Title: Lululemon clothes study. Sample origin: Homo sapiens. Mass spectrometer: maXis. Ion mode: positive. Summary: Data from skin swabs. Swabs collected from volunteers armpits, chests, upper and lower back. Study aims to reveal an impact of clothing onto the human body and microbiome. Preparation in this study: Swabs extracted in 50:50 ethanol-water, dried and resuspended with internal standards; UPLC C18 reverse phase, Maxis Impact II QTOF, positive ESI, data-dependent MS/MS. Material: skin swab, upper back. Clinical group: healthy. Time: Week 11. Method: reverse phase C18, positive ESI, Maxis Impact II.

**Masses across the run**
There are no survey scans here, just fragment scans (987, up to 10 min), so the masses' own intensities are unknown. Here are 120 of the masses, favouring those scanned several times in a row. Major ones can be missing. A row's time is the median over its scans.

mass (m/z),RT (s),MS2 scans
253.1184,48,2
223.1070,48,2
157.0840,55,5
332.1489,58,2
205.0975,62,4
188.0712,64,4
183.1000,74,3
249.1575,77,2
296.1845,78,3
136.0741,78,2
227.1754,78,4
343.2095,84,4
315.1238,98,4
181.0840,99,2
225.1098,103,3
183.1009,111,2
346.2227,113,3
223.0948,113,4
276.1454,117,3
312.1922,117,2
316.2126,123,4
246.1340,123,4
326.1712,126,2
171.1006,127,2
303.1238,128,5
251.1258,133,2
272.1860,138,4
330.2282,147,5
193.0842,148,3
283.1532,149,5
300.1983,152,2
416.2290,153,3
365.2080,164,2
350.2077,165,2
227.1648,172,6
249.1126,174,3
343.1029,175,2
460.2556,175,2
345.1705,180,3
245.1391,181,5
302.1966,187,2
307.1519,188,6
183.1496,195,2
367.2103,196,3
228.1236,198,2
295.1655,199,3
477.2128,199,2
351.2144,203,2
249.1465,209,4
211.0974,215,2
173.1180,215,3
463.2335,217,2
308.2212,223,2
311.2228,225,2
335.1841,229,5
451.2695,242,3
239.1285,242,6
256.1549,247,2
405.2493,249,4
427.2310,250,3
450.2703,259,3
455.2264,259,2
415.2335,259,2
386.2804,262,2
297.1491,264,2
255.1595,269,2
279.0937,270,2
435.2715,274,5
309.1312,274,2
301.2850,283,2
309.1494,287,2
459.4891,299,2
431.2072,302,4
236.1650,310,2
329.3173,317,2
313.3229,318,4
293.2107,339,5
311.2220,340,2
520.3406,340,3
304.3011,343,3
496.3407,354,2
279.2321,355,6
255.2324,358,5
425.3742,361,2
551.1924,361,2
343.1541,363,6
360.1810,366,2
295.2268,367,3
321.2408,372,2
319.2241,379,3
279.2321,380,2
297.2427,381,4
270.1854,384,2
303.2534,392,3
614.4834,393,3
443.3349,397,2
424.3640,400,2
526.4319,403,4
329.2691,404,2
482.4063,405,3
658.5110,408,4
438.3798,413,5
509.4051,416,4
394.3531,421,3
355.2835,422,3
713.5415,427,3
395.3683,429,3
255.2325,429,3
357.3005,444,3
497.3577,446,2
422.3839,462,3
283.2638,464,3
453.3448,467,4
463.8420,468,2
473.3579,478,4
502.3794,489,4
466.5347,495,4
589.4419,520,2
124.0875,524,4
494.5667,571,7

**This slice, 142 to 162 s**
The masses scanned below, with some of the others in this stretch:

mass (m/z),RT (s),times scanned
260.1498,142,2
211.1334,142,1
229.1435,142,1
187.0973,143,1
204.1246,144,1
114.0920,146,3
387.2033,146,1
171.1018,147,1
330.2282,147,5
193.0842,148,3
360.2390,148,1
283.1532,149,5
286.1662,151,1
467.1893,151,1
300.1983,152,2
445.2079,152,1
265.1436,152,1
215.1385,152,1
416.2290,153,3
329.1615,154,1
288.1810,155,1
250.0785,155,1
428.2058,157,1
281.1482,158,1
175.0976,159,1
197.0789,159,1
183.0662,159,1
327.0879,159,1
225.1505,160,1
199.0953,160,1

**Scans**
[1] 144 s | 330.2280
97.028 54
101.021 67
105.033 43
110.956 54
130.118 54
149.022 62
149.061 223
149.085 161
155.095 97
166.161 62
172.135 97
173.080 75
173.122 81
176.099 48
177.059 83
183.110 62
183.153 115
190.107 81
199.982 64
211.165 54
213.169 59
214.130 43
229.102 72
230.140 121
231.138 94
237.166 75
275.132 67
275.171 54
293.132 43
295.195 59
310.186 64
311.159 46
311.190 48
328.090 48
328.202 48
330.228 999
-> Small ions: 172.135 C9H18NO2+, 166.161 C11H20N+. Candidate ion formulas, none certain: C17H32NO5+, score 0.37. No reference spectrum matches.

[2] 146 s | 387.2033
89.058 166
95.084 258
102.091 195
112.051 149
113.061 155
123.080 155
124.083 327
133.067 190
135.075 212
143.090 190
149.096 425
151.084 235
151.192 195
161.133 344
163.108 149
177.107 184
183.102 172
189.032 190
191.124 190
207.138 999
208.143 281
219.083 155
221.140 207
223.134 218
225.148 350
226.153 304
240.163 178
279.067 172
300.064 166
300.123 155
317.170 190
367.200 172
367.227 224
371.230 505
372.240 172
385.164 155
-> Ion formula C19H31O8+; adduct and structure open. This scan alone may not settle the call. Some main peaks are unassigned, so the spectrum may be mixed.

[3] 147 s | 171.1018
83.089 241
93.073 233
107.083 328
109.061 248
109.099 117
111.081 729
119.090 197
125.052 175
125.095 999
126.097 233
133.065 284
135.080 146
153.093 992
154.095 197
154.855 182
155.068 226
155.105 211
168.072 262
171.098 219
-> Likely formula C9H14O3 ([M+H]+, ion C9H15O3+).

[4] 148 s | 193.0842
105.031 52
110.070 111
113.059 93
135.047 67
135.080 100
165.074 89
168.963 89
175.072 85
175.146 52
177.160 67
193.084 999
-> Comes out with scan 3, and the two masses fit one molecule, C9H14O3, as [M+H]+ there and [M+Na]+ here. That would make the ion C9H14NaO3+.
Peak formulas, by exact mass:
  105.031 = C5H6NaO+
  175.072 = C9H12NaO2+
  193.084 = precursor

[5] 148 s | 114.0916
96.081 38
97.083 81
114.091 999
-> Tentative composition C6H12NO+.

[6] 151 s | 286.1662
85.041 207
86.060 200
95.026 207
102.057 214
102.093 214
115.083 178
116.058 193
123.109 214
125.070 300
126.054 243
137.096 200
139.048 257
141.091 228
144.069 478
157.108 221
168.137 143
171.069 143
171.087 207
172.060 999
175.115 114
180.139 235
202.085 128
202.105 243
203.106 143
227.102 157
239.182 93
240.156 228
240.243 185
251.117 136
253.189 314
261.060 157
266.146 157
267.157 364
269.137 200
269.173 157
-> Likely formula C14H23NO5 ([M+H]+, ion C14H24NO5+). Likely class: Carboxylic acids and derivatives. This scan alone may not settle the call.
Peak formulas, by exact mass:
  86.060 = C4H8NO+
  102.057 = C4H8NO2+
  102.093 = C5H12NO+
  126.054 = C6H8NO2+
  137.096 = C9H13O+
  141.091 = C8H13O2+
  168.137 = C10H18NO+
  172.060 = C7H10NO4+
  180.139 = C11H18NO+
  202.085 = C12H12NO2+
  202.105 = C9H16NO4+
  203.106 = C13H15O2+
  269.137 = C14H21O5+

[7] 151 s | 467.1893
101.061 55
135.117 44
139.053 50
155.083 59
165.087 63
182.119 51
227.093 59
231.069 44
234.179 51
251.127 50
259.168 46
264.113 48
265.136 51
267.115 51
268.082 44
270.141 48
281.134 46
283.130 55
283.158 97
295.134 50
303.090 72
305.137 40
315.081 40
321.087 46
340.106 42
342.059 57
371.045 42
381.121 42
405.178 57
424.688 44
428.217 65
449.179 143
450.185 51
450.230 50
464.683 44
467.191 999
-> [M+Na]+ of C21H32O10; probably dihydrophaseic acid 4-O-glucoside, CC(C=CC1(O)C2(C)COC1(C)CC(OC1OC(CO)C(O)C(O)C1O)C2)=CC(=O)O or a near isomer. Another ion of the same compound would help confirm this.
Peak formulas, by exact mass:
  101.061 = C5H9O2+
  135.117 = C10H15+
  165.087 = C8H14NaO2+
  227.093 = C11H15O5+
  231.069 = C6H15O9+
  281.134 = C13H22NaO5+
  295.134 = C19H19O3+
  305.137 = C15H22NaO5+
  449.179 = C21H30NaO9+
  467.191 = precursor

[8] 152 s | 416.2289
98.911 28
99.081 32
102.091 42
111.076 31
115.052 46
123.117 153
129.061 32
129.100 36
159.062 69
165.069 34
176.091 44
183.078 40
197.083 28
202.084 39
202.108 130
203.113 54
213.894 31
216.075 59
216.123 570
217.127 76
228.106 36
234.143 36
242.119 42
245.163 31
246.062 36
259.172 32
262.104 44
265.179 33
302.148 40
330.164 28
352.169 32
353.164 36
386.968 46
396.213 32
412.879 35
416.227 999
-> Likely formula C20H33NO8 ([M+H]+, ion C20H34NO8+). This scan alone may not settle the call.
Chance of each structure for C20H33NO8 [M+H]+:
  COC(=O)CCC(=O)OCCN1C(C)(C)CC(OC(=O)CCC(=O)O)CC1(C)C (in silico) (0.16)
  something else (0.84)
Peak formulas, by exact mass:
  99.081 = C6H11O+
  102.091 = C5H12NO+
  115.052 = C9H7+
  123.117 = C9H15+
  165.069 = C13H9+
  176.091 = C7H14NO4+
  202.108 = C9H16NO4+
  216.123 = C10H18NO4+
  228.106 = C7H18NO7+
  246.062 = C9H12NO7+
  259.172 = C17H23O2+
  265.179 = C16H25O3+
  416.227 = precursor

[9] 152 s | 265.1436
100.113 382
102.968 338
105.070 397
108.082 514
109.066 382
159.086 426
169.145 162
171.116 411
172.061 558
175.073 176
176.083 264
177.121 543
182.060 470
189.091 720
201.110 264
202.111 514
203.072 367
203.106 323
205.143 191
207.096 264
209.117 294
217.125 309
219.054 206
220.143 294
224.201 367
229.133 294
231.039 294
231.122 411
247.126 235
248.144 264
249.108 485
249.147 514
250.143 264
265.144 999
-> Tentative composition C15H21O4+. Some main peaks are unassigned, so the spectrum may be mixed.

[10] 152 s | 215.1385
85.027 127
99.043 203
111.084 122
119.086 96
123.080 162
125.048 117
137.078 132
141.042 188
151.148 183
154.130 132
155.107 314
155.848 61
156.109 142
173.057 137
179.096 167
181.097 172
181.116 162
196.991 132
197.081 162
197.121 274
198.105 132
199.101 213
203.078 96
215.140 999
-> Ion formula C10H19N2O3+; adduct and structure open. This scan alone may not settle the call.

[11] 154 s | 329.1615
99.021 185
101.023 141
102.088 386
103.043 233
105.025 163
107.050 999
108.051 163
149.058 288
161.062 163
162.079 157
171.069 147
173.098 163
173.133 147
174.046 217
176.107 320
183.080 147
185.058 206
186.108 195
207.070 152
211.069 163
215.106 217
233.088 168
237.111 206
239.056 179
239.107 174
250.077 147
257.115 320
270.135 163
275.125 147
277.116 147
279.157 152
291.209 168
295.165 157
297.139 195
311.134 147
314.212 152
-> Tentative composition C16H25O7+. This scan alone may not settle the call.

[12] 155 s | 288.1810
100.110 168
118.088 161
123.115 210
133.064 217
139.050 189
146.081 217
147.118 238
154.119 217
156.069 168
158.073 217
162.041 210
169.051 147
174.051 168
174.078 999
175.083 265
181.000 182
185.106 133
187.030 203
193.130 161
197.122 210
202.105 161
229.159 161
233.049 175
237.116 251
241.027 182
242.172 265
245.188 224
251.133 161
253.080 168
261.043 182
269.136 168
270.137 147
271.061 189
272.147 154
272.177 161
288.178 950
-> Small ions: 146.081 C6H12NO3+, 118.088 C5H12NO2+, 100.110 C6H14N+. No formula scored well. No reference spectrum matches.

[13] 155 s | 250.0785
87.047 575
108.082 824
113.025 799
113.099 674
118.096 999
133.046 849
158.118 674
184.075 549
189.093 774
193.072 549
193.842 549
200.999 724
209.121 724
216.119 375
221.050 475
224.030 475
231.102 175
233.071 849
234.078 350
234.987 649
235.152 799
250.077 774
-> Small ions: 113.025 C5H5O3+. No formula scored well. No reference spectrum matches.

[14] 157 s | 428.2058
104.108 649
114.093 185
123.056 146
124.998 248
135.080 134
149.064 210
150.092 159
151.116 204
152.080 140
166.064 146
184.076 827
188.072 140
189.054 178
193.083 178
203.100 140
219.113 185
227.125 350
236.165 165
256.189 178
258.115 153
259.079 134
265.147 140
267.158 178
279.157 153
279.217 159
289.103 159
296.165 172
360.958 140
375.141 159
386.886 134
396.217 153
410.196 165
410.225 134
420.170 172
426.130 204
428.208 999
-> Tentatively the lipid LPC 9:1;O2 (C17H34NO9P, [M+H]+).
Peak formulas, by exact mass:
  104.108 = C5H14NO+
  114.093 = C6H12NO+
  135.080 = C9H11O+
  150.092 = C9H12NO+
  184.076 = C12H10NO+
  188.072 = C11H10NO2+
  219.113 = C10H20O3P+
  227.125 = C12H19O4+
  236.165 = C14H22NO2+
  256.189 = C14H26NO3+
  265.147 = C15H21O4+
  267.158 = C15H23O4+
  279.157 = C16H23O4+
  279.217 = C14H31O5+
  289.103 = C9H22O8P+
  296.165 = C12H27NO5P+
  410.196 = C17H33NO8P+
  428.208 = precursor

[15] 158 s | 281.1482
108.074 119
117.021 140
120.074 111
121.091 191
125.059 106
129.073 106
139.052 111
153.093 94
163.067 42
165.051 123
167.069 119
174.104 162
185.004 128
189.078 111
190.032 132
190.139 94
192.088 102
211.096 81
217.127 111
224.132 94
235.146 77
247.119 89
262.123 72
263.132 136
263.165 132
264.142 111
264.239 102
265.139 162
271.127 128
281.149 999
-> Tentative composition C14H21N2O4+. The call may need more than this one scan.

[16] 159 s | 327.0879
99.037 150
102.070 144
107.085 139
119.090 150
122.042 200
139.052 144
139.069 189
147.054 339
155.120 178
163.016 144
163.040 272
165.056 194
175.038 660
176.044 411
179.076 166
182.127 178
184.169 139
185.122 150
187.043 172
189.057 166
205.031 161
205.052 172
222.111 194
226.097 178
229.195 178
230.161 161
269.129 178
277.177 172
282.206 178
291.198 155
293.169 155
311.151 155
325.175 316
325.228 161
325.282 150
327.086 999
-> Tentative composition C18H15O6+. This scan alone may not settle the call. Some main peaks are unassigned, so the spectrum may be mixed.

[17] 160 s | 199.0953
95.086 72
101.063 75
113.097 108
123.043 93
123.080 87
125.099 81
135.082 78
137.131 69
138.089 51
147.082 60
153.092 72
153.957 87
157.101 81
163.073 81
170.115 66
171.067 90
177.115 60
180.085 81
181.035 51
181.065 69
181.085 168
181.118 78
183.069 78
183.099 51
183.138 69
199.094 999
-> Tentative composition C10H15O4+.

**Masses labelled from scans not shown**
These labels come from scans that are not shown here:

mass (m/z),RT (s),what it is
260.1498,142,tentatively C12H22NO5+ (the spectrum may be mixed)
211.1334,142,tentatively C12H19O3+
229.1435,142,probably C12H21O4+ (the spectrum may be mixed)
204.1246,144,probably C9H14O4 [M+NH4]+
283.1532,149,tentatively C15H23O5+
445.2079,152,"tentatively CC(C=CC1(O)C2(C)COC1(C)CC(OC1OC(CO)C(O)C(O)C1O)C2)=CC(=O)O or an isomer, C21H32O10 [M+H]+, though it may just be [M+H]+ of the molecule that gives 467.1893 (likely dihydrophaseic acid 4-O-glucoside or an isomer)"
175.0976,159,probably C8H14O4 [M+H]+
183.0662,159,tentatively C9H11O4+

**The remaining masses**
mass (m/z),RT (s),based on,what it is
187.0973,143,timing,probably [M+H]+ of the molecule that gives 204.1246 (C9H14O4)
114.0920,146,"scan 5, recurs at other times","tentatively C6H12NO+ (perhaps background, or a peak's tail)"
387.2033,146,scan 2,probably C19H31O8+ (the spectrum may be mixed)
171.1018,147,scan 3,probably C9H14O3 [M+H]+
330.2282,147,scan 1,unknown
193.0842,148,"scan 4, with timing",probably [M+Na]+ of the molecule that gives 171.1018 (C9H14O3)
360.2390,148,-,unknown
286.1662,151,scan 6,probably C14H23NO5 [M+H]+
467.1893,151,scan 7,"likely dihydrophaseic acid 4-O-glucoside or an isomer, C21H32O10 [M+Na]+"
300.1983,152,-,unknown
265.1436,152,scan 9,tentatively C15H21O4+ (the spectrum may be mixed)
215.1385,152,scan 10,probably C10H19N2O3+
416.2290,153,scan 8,probably C20H33NO8 [M+H]+
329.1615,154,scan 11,tentatively C16H25O7+
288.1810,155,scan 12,unknown
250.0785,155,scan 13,unknown
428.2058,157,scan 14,"tentatively LPC 9:1;O2, C17H34NO9P [M+H]+"
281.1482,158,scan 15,tentatively C14H21N2O4+
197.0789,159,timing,probably [M+Na]+ of the molecule that gives 175.0976 (C8H14O4)
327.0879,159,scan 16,tentatively C18H15O6+ (the spectrum may be mixed)
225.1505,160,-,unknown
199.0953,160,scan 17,tentatively C10H15O4+

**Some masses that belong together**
- At 144 s, 2 masses probably come from one molecule, C9H14O4: 204.1246 [M+NH4]+ and 187.0973 [M+H]+.
- At 147 s, 2 masses probably come from one molecule, C9H14O3: 171.1018 [M+H]+ and 193.0842 [M+Na]+.
- At 159 s, 2 masses probably come from one molecule, C8H14O4: 175.0976 [M+H]+ and 197.0789 [M+Na]+.